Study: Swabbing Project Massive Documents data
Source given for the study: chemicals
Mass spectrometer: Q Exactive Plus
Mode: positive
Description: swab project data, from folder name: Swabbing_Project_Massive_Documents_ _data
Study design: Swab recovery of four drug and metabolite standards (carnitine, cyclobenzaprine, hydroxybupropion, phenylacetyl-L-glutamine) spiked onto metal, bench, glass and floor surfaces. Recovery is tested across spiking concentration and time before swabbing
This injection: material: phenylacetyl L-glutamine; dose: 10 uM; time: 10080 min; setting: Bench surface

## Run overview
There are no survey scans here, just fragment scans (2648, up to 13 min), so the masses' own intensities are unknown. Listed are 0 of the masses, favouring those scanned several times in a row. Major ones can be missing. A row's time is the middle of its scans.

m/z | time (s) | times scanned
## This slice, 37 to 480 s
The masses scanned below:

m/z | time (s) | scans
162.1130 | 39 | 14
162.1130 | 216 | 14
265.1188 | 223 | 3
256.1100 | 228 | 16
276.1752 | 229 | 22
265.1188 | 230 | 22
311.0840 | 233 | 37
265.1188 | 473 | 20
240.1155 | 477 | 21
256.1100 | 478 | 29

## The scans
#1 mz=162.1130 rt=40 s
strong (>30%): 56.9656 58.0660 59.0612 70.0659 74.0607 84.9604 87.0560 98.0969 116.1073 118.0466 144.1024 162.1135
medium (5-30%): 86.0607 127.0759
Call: Composition C7H16NO3+; not identified further. Confidence 1.00.
Annotated peaks: 58.0660 = C3H8N+ (C4H8O3 lost) | 70.0659 = C4H8N+ (C3H8O3 lost) | 74.0607 = C3H8NO+ (C4H8O2 lost) | 86.0607 = C4H8NO+ (C3H8O2 lost) | 98.0969 = C6H12N+ (CH2O2 + H2O lost) | 116.1073 = C6H14NO+ (CH2O2 lost) | 127.0759 = C7H11O2+ (H2O + NH3 lost) | 144.1024 = C7H14NO2+ (H2O lost) | 162.1135 = C7H16NO3+ (precursor)

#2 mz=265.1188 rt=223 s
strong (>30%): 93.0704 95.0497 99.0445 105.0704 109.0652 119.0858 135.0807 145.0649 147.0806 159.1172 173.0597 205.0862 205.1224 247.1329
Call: Composition C13H17N2O4+; not identified further. Confidence 0.98. Class: Carboxylic acids and derivatives. This scan alone may not settle the call.
Annotated peaks: 93.0704 = C7H9+ (C6H8N2O4 lost) | 95.0497 = C6H7O+ (C7H10N2O3 lost) | 99.0445 = C5H7O2+ (C8H10N2O2 lost) | 105.0704 = C8H9+ (C5H8N2O4 lost) | 109.0652 = C7H9O+ (C6H8N2O3 lost) | 119.0858 = C9H11+ (C4H6N2O4 lost) | 135.0807 = C9H11O+ (C4H6N2O3 lost) | 145.0649 = C10H9O+ (C3H8N2O3 lost) | 147.0806 = C10H11O+ (C3H6N2O3 lost) | 159.1172 = C12H15+ (CH2N2O4 lost) | 173.0597 = C11H9O2+ (C2H8N2O2 lost) | 205.0862 = C12H13O3+ (CH4N2O lost)

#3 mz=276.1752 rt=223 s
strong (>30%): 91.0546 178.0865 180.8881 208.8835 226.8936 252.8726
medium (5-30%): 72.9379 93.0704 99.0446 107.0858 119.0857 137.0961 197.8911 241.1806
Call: Low-mass fragments fit 119.0857 C9H11+, 93.0704 C7H9+, 91.0546 C7H7+. Often a marker: 91.0546 (benzyl or tropylium); isomers are possible. No confident formula. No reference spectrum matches.

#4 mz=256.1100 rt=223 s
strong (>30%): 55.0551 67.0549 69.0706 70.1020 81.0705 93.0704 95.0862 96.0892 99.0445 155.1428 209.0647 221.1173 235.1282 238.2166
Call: Low-mass fragments fit 95.0862 C7H11+, 93.0704 C7H9+, 81.0705 C6H9+, 69.0706 C5H9+, 67.0549 C5H7+, 55.0551 C4H7+. No confident formula. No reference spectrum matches.

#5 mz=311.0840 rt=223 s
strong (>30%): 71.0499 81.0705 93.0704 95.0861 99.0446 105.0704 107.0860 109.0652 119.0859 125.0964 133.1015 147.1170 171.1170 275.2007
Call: [M+H]+ of C12H14N4O4S; probably Sulfadimethoxine, COc1cc(NS(=O)(=O)c2ccc(N)cc2)nc(OC)n1 or a near isomer. This scan alone may not settle the call. Confidence 0.84.
Candidates for C12H14N4O4S [M+H]+, with the chance of each: 35% Sulfadimethoxine, COc1cc(NS(=O)(=O)c2ccc(N)cc2)nc(OC)n1 | 7% Sulfadoxine, COc1ncnc(NS(=O)(=O)c2ccc(N)cc2)c1OC | 5% sulphamoprine, COc1cc(OC)nc(NS(=O)(=O)c2ccc(N)cc2)n1 | 53% other
Annotated peaks: 71.0499 = C4H7O+ | 81.0705 = C6H9+ | 93.0704 = C7H9+ | 95.0861 = C7H11+ | 99.0446 = C5H7O2+ | 105.0704 = C8H9+ | 107.0860 = C8H11+ | 109.0652 = C7H9O+ | 119.0859 = C9H11+ (C3H4N4O4S lost) | 125.0964 = C8H13O+ (C4H2N4O3S lost) | 133.1015 = C10H13+ (C2H2N4O4S lost)

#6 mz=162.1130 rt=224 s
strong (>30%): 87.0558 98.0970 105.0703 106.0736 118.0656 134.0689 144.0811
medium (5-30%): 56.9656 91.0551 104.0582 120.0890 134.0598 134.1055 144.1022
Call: Composition C7H16NO3+; not identified further. This scan alone may not settle the call. Much of the strong signal is not assigned to this ion.

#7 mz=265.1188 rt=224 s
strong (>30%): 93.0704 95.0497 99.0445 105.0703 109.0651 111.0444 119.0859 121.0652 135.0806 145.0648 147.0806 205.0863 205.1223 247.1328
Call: Composition C13H17N2O4+; not identified further. Confidence 0.98. Class: Carboxylic acids and derivatives. This scan alone may not settle the call.
Annotated peaks: 93.0704 = C7H9+ (C6H8N2O4 lost) | 95.0497 = C6H7O+ (C7H10N2O3 lost) | 99.0445 = C5H7O2+ (C8H10N2O2 lost) | 105.0703 = C8H9+ (C5H8N2O4 lost) | 109.0651 = C7H9O+ (C6H8N2O3 lost) | 111.0444 = C6H7O2+ (C7H10N2O2 lost) | 119.0859 = C9H11+ (C4H6N2O4 lost) | 121.0652 = C8H9O+ (C5H8N2O3 lost) | 135.0806 = C9H11O+ (C4H6N2O3 lost) | 145.0648 = C10H9O+ (C3H8N2O3 lost) | 147.0806 = C10H11O+ (C3H6N2O3 lost) | 205.0863 = C12H13O3+ (CH4N2O lost)

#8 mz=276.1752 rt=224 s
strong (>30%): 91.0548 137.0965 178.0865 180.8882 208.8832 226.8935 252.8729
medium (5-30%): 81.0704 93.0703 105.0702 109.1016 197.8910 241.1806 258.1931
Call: Low-mass fragments fit 109.1016 C8H13+, 105.0702 C8H9+, 93.0703 C7H9+, 91.0548 C7H7+, 81.0704 C6H9+. Often a marker: 91.0548 (benzyl or tropylium); isomers are possible. No confident formula. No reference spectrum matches.

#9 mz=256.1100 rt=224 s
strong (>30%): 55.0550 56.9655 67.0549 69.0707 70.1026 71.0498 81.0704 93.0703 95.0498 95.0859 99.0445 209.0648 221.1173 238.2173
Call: Ion formula probably C13H19ClNO2+. This spectrum alone may not be enough to confirm it. Confidence 0.63.
Annotated peaks: 55.0550 = C4H7+ | 67.0549 = C5H7+ (C8H12ClNO2 lost) | 69.0707 = C5H9+ (C8H10ClNO2 lost) | 71.0498 = C4H7O+ (C9H12ClNO lost) | 81.0704 = C6H9+ (C7H10ClNO2 lost) | 93.0703 = C7H9+ (C6H10ClNO2 lost) | 95.0498 = C6H7O+ (C7H12ClNO lost) | 95.0859 = C7H11+ (C6H8ClNO2 lost) | 99.0445 = C5H7O2+ (C8H12ClN lost)

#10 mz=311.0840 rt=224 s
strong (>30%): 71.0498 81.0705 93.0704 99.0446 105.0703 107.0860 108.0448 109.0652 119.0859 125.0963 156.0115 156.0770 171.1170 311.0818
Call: [M+H]+ of C12H14N4O4S; probably Sulfadimethoxine, COc1cc(NS(=O)(=O)c2ccc(N)cc2)nc(OC)n1 or a near isomer. This scan alone may not settle the call. Confidence 0.76.
Candidates for C12H14N4O4S [M+H]+, with the chance of each: 31% Sulfadimethoxine, COc1cc(NS(=O)(=O)c2ccc(N)cc2)nc(OC)n1 | 6% Sulfadoxine, COc1ncnc(NS(=O)(=O)c2ccc(N)cc2)c1OC | 5% sulphamoprine, COc1cc(OC)nc(NS(=O)(=O)c2ccc(N)cc2)n1 | 58% other
Annotated peaks: 71.0498 = C4H7O+ | 81.0705 = C6H9+ | 93.0704 = C7H9+ | 99.0446 = C5H7O2+ | 105.0703 = C8H9+ | 107.0860 = C8H11+ | 108.0448 = C6H6NO+ | 109.0652 = C7H9O+ | 119.0859 = C9H11+ (C3H4N4O4S lost) | 125.0963 = C8H13O+ (C4H2N4O3S lost) | 156.0115 = C6H6NO2S+ (C6H9N3O2 lost) | 156.0770 = C6H10N3O2+ (C6H5NO2S lost) | 311.0818 = C12H15N4O4S+ (precursor)

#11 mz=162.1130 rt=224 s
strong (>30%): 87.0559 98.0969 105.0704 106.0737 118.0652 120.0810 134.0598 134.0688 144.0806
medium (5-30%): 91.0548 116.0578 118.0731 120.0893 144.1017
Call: Composition C7H16NO3+; not identified further. Much of the strong signal is not assigned to this ion.

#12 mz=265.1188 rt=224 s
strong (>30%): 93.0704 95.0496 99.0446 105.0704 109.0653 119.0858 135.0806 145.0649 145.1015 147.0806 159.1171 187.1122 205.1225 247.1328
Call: Composition C13H17N2O4+; not identified further. Confidence 0.98. Class: Carboxylic acids and derivatives. This scan alone may not settle the call.
Annotated peaks: 93.0704 = C7H9+ (C6H8N2O4 lost) | 95.0496 = C6H7O+ (C7H10N2O3 lost) | 99.0446 = C5H7O2+ (C8H10N2O2 lost) | 105.0704 = C8H9+ (C5H8N2O4 lost) | 109.0653 = C7H9O+ (C6H8N2O3 lost) | 119.0858 = C9H11+ (C4H6N2O4 lost) | 135.0806 = C9H11O+ (C4H6N2O3 lost) | 145.0649 = C10H9O+ (C3H8N2O3 lost) | 145.1015 = C11H13+ (C2H4N2O4 lost) | 147.0806 = C10H11O+ (C3H6N2O3 lost) | 159.1171 = C12H15+ (CH2N2O4 lost)

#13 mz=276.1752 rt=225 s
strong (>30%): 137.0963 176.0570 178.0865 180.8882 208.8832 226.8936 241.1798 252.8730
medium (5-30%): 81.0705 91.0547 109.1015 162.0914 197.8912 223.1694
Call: Low-mass fragments fit 109.1015 C8H13+, 91.0547 C7H7+, 81.0705 C6H9+. Often a marker: 91.0547 (benzyl or tropylium); isomers are possible. No confident formula. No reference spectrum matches.

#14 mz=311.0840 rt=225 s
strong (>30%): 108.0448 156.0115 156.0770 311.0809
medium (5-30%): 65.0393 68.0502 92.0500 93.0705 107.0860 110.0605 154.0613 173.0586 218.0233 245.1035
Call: [M+H]+ of C12H14N4O4S; probably Sulfadimethoxine, COc1cc(NS(=O)(=O)c2ccc(N)cc2)nc(OC)n1 or a near isomer. Confidence 0.77.
Candidates for C12H14N4O4S [M+H]+, with the chance of each: 37% Sulfadimethoxine, COc1cc(NS(=O)(=O)c2ccc(N)cc2)nc(OC)n1 | 11% Sulfadoxine, COc1ncnc(NS(=O)(=O)c2ccc(N)cc2)c1OC | 4% sulphamoprine, COc1cc(OC)nc(NS(=O)(=O)c2ccc(N)cc2)n1 | 48% other
Annotated peaks: 65.0393 = C5H5+ | 68.0502 = C4H6N+ | 92.0500 = C6H6N+ | 93.0705 = C7H9+ | 107.0860 = C8H11+ | 108.0448 = C6H6NO+ | 110.0605 = C6H8NO+ | 154.0613 = C6H8N3O2+ (C6H7NO2S lost) | 156.0115 = C6H6NO2S+ (C6H9N3O2 lost) | 156.0770 = C6H10N3O2+ (C6H5NO2S lost) | 173.0586 = C9H7N3O+• | 218.0233 = C6H8N3O4S+ (C6H7N lost) | 245.1035 = C12H13N4O2+ (H2O2S lost) | 311.0809 = C12H15N4O4S+ (precursor)

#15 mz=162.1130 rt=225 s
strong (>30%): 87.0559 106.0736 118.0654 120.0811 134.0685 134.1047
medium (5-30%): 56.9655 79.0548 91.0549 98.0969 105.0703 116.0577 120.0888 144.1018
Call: Composition C7H16NO3+; not identified further. Much of the strong signal is not assigned to this ion.

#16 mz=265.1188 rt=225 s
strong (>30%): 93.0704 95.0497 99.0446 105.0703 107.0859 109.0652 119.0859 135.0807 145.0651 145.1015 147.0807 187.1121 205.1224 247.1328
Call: Composition C13H17N2O4+; not identified further. Confidence 0.98. Class: Carboxylic acids and derivatives. This scan alone may not settle the call.
Annotated peaks: 93.0704 = C7H9+ (C6H8N2O4 lost) | 95.0497 = C6H7O+ (C7H10N2O3 lost) | 99.0446 = C5H7O2+ (C8H10N2O2 lost) | 105.0703 = C8H9+ (C5H8N2O4 lost) | 107.0859 = C8H11+ (C5H6N2O4 lost) | 109.0652 = C7H9O+ (C6H8N2O3 lost) | 119.0859 = C9H11+ (C4H6N2O4 lost) | 135.0807 = C9H11O+ (C4H6N2O3 lost) | 145.0651 = C10H9O+ (C3H8N2O3 lost) | 145.1015 = C11H13+ (C2H4N2O4 lost) | 147.0807 = C10H11O+ (C3H6N2O3 lost)

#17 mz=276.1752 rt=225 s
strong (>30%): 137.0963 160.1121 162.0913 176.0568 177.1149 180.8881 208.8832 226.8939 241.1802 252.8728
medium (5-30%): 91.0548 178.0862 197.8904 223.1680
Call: Low-mass fragments fit 91.0548 C7H7+. Often a marker: 91.0548 (benzyl or tropylium); isomers are possible. No confident formula. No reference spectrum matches.

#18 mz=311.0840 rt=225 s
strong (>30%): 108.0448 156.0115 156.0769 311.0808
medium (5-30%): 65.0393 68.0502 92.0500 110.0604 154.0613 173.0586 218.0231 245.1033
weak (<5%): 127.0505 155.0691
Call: [M+H]+ of C12H14N4O4S; probably Sulfadimethoxine, COc1cc(NS(=O)(=O)c2ccc(N)cc2)nc(OC)n1 or a near isomer. Confidence 0.78.
Candidates for C12H14N4O4S [M+H]+, with the chance of each: 37% Sulfadimethoxine, COc1cc(NS(=O)(=O)c2ccc(N)cc2)nc(OC)n1 | 11% Sulfadoxine, COc1ncnc(NS(=O)(=O)c2ccc(N)cc2)c1OC | 4% sulphamoprine, COc1cc(OC)nc(NS(=O)(=O)c2ccc(N)cc2)n1 | 48% other
Annotated peaks: 65.0393 = C5H5+ | 68.0502 = C4H6N+ | 92.0500 = C6H6N+ | 108.0448 = C6H6NO+ | 110.0604 = C6H8NO+ | 127.0505 = C5H7N2O2+ (C7H8N2O2S lost) | 154.0613 = C6H8N3O2+ (C6H7NO2S lost) | 156.0115 = C6H6NO2S+ (C6H9N3O2 lost) | 156.0769 = C6H10N3O2+ (C6H5NO2S lost) | 173.0586 = C9H7N3O+• | 218.0231 = C6H8N3O4S+ (C6H7N lost) | 245.1033 = C12H13N4O2+ (H2O2S lost) | 311.0808 = C12H15N4O4S+ (precursor)

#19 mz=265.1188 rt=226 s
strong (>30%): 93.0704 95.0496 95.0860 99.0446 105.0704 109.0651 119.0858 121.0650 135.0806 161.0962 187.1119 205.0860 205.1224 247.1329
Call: Composition C13H17N2O4+; not identified further. Confidence 0.98. Class: Carboxylic acids and derivatives. This scan alone may not settle the call.
Annotated peaks: 93.0704 = C7H9+ (C6H8N2O4 lost) | 95.0496 = C6H7O+ (C7H10N2O3 lost) | 95.0860 = C7H11+ (C6H6N2O4 lost) | 99.0446 = C5H7O2+ (C8H10N2O2 lost) | 105.0704 = C8H9+ (C5H8N2O4 lost) | 109.0651 = C7H9O+ (C6H8N2O3 lost) | 119.0858 = C9H11+ (C4H6N2O4 lost) | 121.0650 = C8H9O+ (C5H8N2O3 lost) | 135.0806 = C9H11O+ (C4H6N2O3 lost) | 161.0962 = C11H13O+ (C2H4N2O3 lost) | 205.0860 = C12H13O3+ (CH4N2O lost)

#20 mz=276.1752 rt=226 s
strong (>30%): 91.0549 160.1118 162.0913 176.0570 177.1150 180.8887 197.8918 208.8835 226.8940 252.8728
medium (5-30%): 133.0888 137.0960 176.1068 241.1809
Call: Low-mass fragments fit 91.0549 C7H7+. Often a marker: 91.0549 (benzyl or tropylium); isomers are possible. No confident formula. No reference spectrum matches.

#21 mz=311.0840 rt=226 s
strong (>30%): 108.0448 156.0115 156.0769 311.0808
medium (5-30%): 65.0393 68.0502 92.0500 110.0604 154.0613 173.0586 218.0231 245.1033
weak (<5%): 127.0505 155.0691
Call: [M+H]+ of C12H14N4O4S; probably Sulfadimethoxine, COc1cc(NS(=O)(=O)c2ccc(N)cc2)nc(OC)n1 or a near isomer. Confidence 0.78.
Candidates for C12H14N4O4S [M+H]+, with the chance of each: 37% Sulfadimethoxine, COc1cc(NS(=O)(=O)c2ccc(N)cc2)nc(OC)n1 | 11% Sulfadoxine, COc1ncnc(NS(=O)(=O)c2ccc(N)cc2)c1OC | 4% sulphamoprine, COc1cc(OC)nc(NS(=O)(=O)c2ccc(N)cc2)n1 | 48% other
Annotated peaks: 65.0393 = C5H5+ | 68.0502 = C4H6N+ | 92.0500 = C6H6N+ | 108.0448 = C6H6NO+ | 110.0604 = C6H8NO+ | 127.0505 = C5H7N2O2+ (C7H8N2O2S lost) | 154.0613 = C6H8N3O2+ (C6H7NO2S lost) | 156.0115 = C6H6NO2S+ (C6H9N3O2 lost) | 156.0769 = C6H10N3O2+ (C6H5NO2S lost) | 173.0586 = C9H7N3O+• | 218.0231 = C6H8N3O4S+ (C6H7N lost) | 245.1033 = C12H13N4O2+ (H2O2S lost) | 311.0808 = C12H15N4O4S+ (precursor)

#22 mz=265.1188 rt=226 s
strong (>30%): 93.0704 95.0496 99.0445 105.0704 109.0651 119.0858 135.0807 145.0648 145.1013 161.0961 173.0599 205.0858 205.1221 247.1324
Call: Composition C13H17N2O4+; not identified further. Confidence 0.98. Class: Carboxylic acids and derivatives. This scan alone may not settle the call.
Annotated peaks: 93.0704 = C7H9+ (C6H8N2O4 lost) | 95.0496 = C6H7O+ (C7H10N2O3 lost) | 99.0445 = C5H7O2+ (C8H10N2O2 lost) | 105.0704 = C8H9+ (C5H8N2O4 lost) | 109.0651 = C7H9O+ (C6H8N2O3 lost) | 119.0858 = C9H11+ (C4H6N2O4 lost) | 135.0807 = C9H11O+ (C4H6N2O3 lost) | 145.0648 = C10H9O+ (C3H8N2O3 lost) | 145.1013 = C11H13+ (C2H4N2O4 lost) | 161.0961 = C11H13O+ (C2H4N2O3 lost) | 173.0599 = C11H9O2+ (C2H8N2O2 lost) | 205.0858 = C12H13O3+ (CH4N2O lost)

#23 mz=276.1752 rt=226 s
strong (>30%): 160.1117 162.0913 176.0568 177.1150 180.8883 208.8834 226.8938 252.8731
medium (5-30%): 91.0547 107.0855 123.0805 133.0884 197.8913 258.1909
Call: Low-mass fragments fit 91.0547 C7H7+. Often a marker: 91.0547 (benzyl or tropylium); isomers are possible. No confident formula. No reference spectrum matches.

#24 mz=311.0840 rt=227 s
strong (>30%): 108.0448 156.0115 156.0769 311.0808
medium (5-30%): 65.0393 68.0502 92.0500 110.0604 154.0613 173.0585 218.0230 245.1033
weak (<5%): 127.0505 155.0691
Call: [M+H]+ of C12H14N4O4S, probably Sulfadimethoxine, COc1cc(NS(=O)(=O)c2ccc(N)cc2)nc(OC)n1. Confidence 0.78. Class: Benzene and substituted derivatives.
Candidates for C12H14N4O4S [M+H]+, with the chance of each: 78% Sulfadimethoxine, COc1cc(NS(=O)(=O)c2ccc(N)cc2)nc(OC)n1 | 9% sulphamoprine, COc1cc(OC)nc(NS(=O)(=O)c2ccc(N)cc2)n1 | 5% Sulfadoxine, COc1ncnc(NS(=O)(=O)c2ccc(N)cc2)c1OC | 8% other
Annotated peaks: 65.0393 = C5H5+ | 68.0502 = C4H6N+ | 92.0500 = C6H6N+ | 108.0448 = C6H6NO+ | 110.0604 = C6H8NO+ | 127.0505 = C5H7N2O2+ (C7H8N2O2S lost) | 154.0613 = C6H8N3O2+ (C6H7NO2S lost) | 156.0115 = C6H6NO2S+ (C6H9N3O2 lost) | 156.0769 = C6H10N3O2+ (C6H5NO2S lost) | 173.0585 = C9H7N3O+• | 218.0230 = C6H8N3O4S+ (C6H7N lost) | 245.1033 = C12H13N4O2+ (H2O2S lost) | 311.0808 = C12H15N4O4S+ (precursor)

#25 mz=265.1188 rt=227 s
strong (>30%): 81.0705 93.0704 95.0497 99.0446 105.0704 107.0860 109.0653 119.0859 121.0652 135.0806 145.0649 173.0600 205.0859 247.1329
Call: Composition C13H17N2O4+; not identified further. Confidence 0.98. Class: Carboxylic acids and derivatives. This scan alone may not settle the call.
Annotated peaks: 81.0705 = C6H9+ (C7H8N2O4 lost) | 93.0704 = C7H9+ (C6H8N2O4 lost) | 95.0497 = C6H7O+ (C7H10N2O3 lost) | 99.0446 = C5H7O2+ (C8H10N2O2 lost) | 105.0704 = C8H9+ (C5H8N2O4 lost) | 107.0860 = C8H11+ (C5H6N2O4 lost) | 109.0653 = C7H9O+ (C6H8N2O3 lost) | 119.0859 = C9H11+ (C4H6N2O4 lost) | 121.0652 = C8H9O+ (C5H8N2O3 lost) | 135.0806 = C9H11O+ (C4H6N2O3 lost) | 145.0649 = C10H9O+ (C3H8N2O3 lost) | 173.0600 = C11H9O2+ (C2H8N2O2 lost) | 205.0859 = C12H13O3+ (CH4N2O lost)

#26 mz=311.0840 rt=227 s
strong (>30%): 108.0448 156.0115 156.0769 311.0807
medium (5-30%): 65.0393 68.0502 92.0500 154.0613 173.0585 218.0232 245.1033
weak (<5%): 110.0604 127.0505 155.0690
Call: [M+H]+ of C12H14N4O4S, probably Sulfadimethoxine, COc1cc(NS(=O)(=O)c2ccc(N)cc2)nc(OC)n1. Confidence 0.79. Class: Benzene and substituted derivatives.
Candidates for C12H14N4O4S [M+H]+, with the chance of each: 79% Sulfadimethoxine, COc1cc(NS(=O)(=O)c2ccc(N)cc2)nc(OC)n1 | 9% sulphamoprine, COc1cc(OC)nc(NS(=O)(=O)c2ccc(N)cc2)n1 | 5% Sulfadoxine, COc1ncnc(NS(=O)(=O)c2ccc(N)cc2)c1OC | 7% other
Annotated peaks: 65.0393 = C5H5+ | 68.0502 = C4H6N+ | 92.0500 = C6H6N+ | 108.0448 = C6H6NO+ | 110.0604 = C6H8NO+ | 127.0505 = C5H7N2O2+ (C7H8N2O2S lost) | 154.0613 = C6H8N3O2+ (C6H7NO2S lost) | 156.0115 = C6H6NO2S+ (C6H9N3O2 lost) | 156.0769 = C6H10N3O2+ (C6H5NO2S lost) | 173.0585 = C9H7N3O+• | 218.0232 = C6H8N3O4S+ (C6H7N lost) | 245.1033 = C12H13N4O2+ (H2O2S lost) | 311.0807 = C12H15N4O4S+ (precursor)

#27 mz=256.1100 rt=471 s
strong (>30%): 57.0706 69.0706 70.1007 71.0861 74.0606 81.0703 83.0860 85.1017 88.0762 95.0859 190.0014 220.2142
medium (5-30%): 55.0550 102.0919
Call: Ion C13H19ClNO2+, likely [M+H]+ of C13H18ClNO2; structure open. This scan alone may not settle the call. Confidence 0.77.
Annotated peaks: 55.0550 = C4H7+ | 57.0706 = C4H9+ (C9H10ClNO2 lost) | 69.0706 = C5H9+ (C8H10ClNO2 lost) | 71.0861 = C5H11+ (C8H8ClNO2 lost) | 74.0606 = C3H8NO+ (C10H11ClO lost) | 81.0703 = C6H9+ (C7H10ClNO2 lost) | 83.0860 = C6H11+ (C7H8ClNO2 lost) | 85.1017 = C6H13+ (C7H6ClNO2 lost) | 88.0762 = C4H10NO+ (C9H9ClO lost) | 95.0859 = C7H11+ (C6H8ClNO2 lost) | 102.0919 = C5H12NO+ (C8H7ClO lost)

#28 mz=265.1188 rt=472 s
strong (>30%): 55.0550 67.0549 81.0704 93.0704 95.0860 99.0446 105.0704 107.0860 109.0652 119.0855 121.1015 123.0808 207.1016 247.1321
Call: [M+H]+ of C13H16N2O4, probably Phenylacetylglutamine, NC(=O)CCC(NC(=O)Cc1ccccc1)C(=O)O. Confidence 0.75. Class: Carboxylic acids and derivatives. This scan alone may not settle the call.
Candidates for C13H16N2O4 [M+H]+, with the chance of each: 75% Phenylacetylglutamine, NC(=O)CCC(NC(=O)Cc1ccccc1)C(=O)O | 25% other
Annotated peaks: 55.0550 = C4H7+ | 67.0549 = C5H7+ (C8H10N2O4 lost) | 81.0704 = C6H9+ (C7H8N2O4 lost) | 93.0704 = C7H9+ (C6H8N2O4 lost) | 95.0860 = C7H11+ (C6H6N2O4 lost) | 99.0446 = C5H7O2+ (C8H10N2O2 lost) | 105.0704 = C8H9+ (C5H8N2O4 lost) | 107.0860 = C8H11+ (C5H6N2O4 lost) | 109.0652 = C7H9O+ (C6H8N2O3 lost) | 119.0855 = C9H11+ (C4H6N2O4 lost) | 123.0808 = C8H11O+ (C5H6N2O3 lost) | 207.1016 = C12H15O3+ (CH2N2O lost)

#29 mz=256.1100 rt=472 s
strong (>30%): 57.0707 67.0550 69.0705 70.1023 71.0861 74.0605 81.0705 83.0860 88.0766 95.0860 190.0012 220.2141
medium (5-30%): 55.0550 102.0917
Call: Ion C13H19ClNO2+, likely [M+H]+ of C13H18ClNO2; structure open. This scan alone may not settle the call. Confidence 0.77.
Annotated peaks: 55.0550 = C4H7+ | 57.0707 = C4H9+ (C9H10ClNO2 lost) | 67.0550 = C5H7+ (C8H12ClNO2 lost) | 69.0705 = C5H9+ (C8H10ClNO2 lost) | 71.0861 = C5H11+ (C8H8ClNO2 lost) | 74.0605 = C3H8NO+ (C10H11ClO lost) | 81.0705 = C6H9+ (C7H10ClNO2 lost) | 83.0860 = C6H11+ (C7H8ClNO2 lost) | 88.0766 = C4H10NO+ (C9H9ClO lost) | 95.0860 = C7H11+ (C6H8ClNO2 lost) | 102.0917 = C5H12NO+ (C8H7ClO lost)

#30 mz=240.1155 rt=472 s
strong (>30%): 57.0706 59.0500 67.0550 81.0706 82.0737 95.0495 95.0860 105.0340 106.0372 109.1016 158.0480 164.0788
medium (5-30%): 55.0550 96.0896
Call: Ion formula probably C13H19ClNO+. This spectrum alone may not be enough to confirm it. Confidence 0.61.
Annotated peaks: 55.0550 = C4H7+ (C9H12ClNO lost) | 57.0706 = C4H9+ (C9H10ClNO lost) | 59.0500 = C3H7O+ (C10H12ClN lost) | 67.0550 = C5H7+ (C8H12ClNO lost) | 81.0706 = C6H9+ (C7H10ClNO lost) | 95.0495 = C6H7O+ (C7H12ClN lost) | 95.0860 = C7H11+ (C6H8ClNO lost) | 105.0340 = C7H5O+ (C6H14ClN lost) | 109.1016 = C8H13+ (C5H6ClNO lost)

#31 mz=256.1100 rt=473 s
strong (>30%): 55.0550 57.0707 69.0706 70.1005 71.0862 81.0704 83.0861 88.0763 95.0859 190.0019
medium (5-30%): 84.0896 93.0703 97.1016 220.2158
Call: Ion formula probably C13H19ClNO2+. This scan alone may not settle the call. Confidence 0.80.
Annotated peaks: 55.0550 = C4H7+ | 57.0707 = C4H9+ (C9H10ClNO2 lost) | 69.0706 = C5H9+ (C8H10ClNO2 lost) | 71.0862 = C5H11+ (C8H8ClNO2 lost) | 81.0704 = C6H9+ (C7H10ClNO2 lost) | 83.0861 = C6H11+ (C7H8ClNO2 lost) | 88.0763 = C4H10NO+ (C9H9ClO lost) | 93.0703 = C7H9+ (C6H10ClNO2 lost) | 95.0859 = C7H11+ (C6H8ClNO2 lost) | 97.1016 = C7H13+ (C6H6ClNO2 lost)

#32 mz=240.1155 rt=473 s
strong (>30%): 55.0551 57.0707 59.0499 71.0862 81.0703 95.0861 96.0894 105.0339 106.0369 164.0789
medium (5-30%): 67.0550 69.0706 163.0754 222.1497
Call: Ion formula probably C13H19ClNO+. This spectrum alone may not be enough to confirm it. Confidence 0.56.
Annotated peaks: 55.0551 = C4H7+ (C9H12ClNO lost) | 57.0707 = C4H9+ (C9H10ClNO lost) | 59.0499 = C3H7O+ (C10H12ClN lost) | 67.0550 = C5H7+ (C8H12ClNO lost) | 69.0706 = C5H9+ (C8H10ClNO lost) | 71.0862 = C5H11+ (C8H8ClNO lost) | 81.0703 = C6H9+ (C7H10ClNO lost) | 95.0861 = C7H11+ (C6H8ClNO lost) | 105.0339 = C7H5O+ (C6H14ClN lost)

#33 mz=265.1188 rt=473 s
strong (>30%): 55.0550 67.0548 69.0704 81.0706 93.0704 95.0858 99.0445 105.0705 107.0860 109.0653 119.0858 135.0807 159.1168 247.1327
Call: [M+H]+ of C13H16N2O4, probably Phenylacetylglutamine, NC(=O)CCC(NC(=O)Cc1ccccc1)C(=O)O. This scan alone may not settle the call. Confidence 0.75.
Candidates for C13H16N2O4 [M+H]+, with the chance of each: 75% Phenylacetylglutamine, NC(=O)CCC(NC(=O)Cc1ccccc1)C(=O)O | 25% other
Annotated peaks: 55.0550 = C4H7+ | 67.0548 = C5H7+ (C8H10N2O4 lost) | 69.0704 = C5H9+ (C8H8N2O4 lost) | 81.0706 = C6H9+ (C7H8N2O4 lost) | 93.0704 = C7H9+ (C6H8N2O4 lost) | 95.0858 = C7H11+ (C6H6N2O4 lost) | 99.0445 = C5H7O2+ (C8H10N2O2 lost) | 105.0705 = C8H9+ (C5H8N2O4 lost) | 107.0860 = C8H11+ (C5H6N2O4 lost) | 109.0653 = C7H9O+ (C6H8N2O3 lost) | 119.0858 = C9H11+ (C4H6N2O4 lost) | 135.0807 = C9H11O+ (C4H6N2O3 lost) | 159.1168 = C12H15+ (CH2N2O4 lost)

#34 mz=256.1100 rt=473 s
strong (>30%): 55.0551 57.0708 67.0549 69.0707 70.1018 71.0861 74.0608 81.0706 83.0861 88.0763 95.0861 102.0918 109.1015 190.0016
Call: Ion C13H19ClNO2+, likely [M+H]+ of C13H18ClNO2; structure open. This scan alone may not settle the call. Confidence 0.75.
Annotated peaks: 55.0551 = C4H7+ | 57.0708 = C4H9+ (C9H10ClNO2 lost) | 67.0549 = C5H7+ (C8H12ClNO2 lost) | 69.0707 = C5H9+ (C8H10ClNO2 lost) | 71.0861 = C5H11+ (C8H8ClNO2 lost) | 74.0608 = C3H8NO+ (C10H11ClO lost) | 81.0706 = C6H9+ (C7H10ClNO2 lost) | 83.0861 = C6H11+ (C7H8ClNO2 lost) | 88.0763 = C4H10NO+ (C9H9ClO lost) | 95.0861 = C7H11+ (C6H8ClNO2 lost) | 102.0918 = C5H12NO+ (C8H7ClO lost) | 109.1015 = C8H13+ (C5H6ClNO2 lost)

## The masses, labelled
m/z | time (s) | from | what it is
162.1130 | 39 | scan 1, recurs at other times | C7H16NO3+ (perhaps background, or a peak's tail)
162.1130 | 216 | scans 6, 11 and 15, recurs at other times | probably C7H16NO3+ (the spectrum may be mixed) (perhaps background, or a peak's tail)
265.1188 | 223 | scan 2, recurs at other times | probably C13H17N2O4+ (perhaps background, or a peak's tail)
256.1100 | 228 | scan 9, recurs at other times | tentatively C13H19ClNO2+ (perhaps background, or a peak's tail)
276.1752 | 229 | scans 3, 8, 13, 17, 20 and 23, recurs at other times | unknown (perhaps background, or a peak's tail)
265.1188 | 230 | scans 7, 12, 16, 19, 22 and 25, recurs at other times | probably C13H17N2O4+ (perhaps background, or a peak's tail)
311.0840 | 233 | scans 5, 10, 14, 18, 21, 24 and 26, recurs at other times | likely Sulfadimethoxine or an isomer, C12H14N4O4S [M+H]+, often an added standard (perhaps background, or a peak's tail)
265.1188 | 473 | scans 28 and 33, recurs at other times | likely Phenylacetylglutamine, C13H16N2O4 [M+H]+ (perhaps background, or a peak's tail)
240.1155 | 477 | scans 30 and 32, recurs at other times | tentatively C13H19ClNO+ (perhaps background, or a peak's tail)
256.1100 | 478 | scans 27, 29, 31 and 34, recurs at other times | probably C13H18ClNO2 [M+H]+ (perhaps background, or a peak's tail)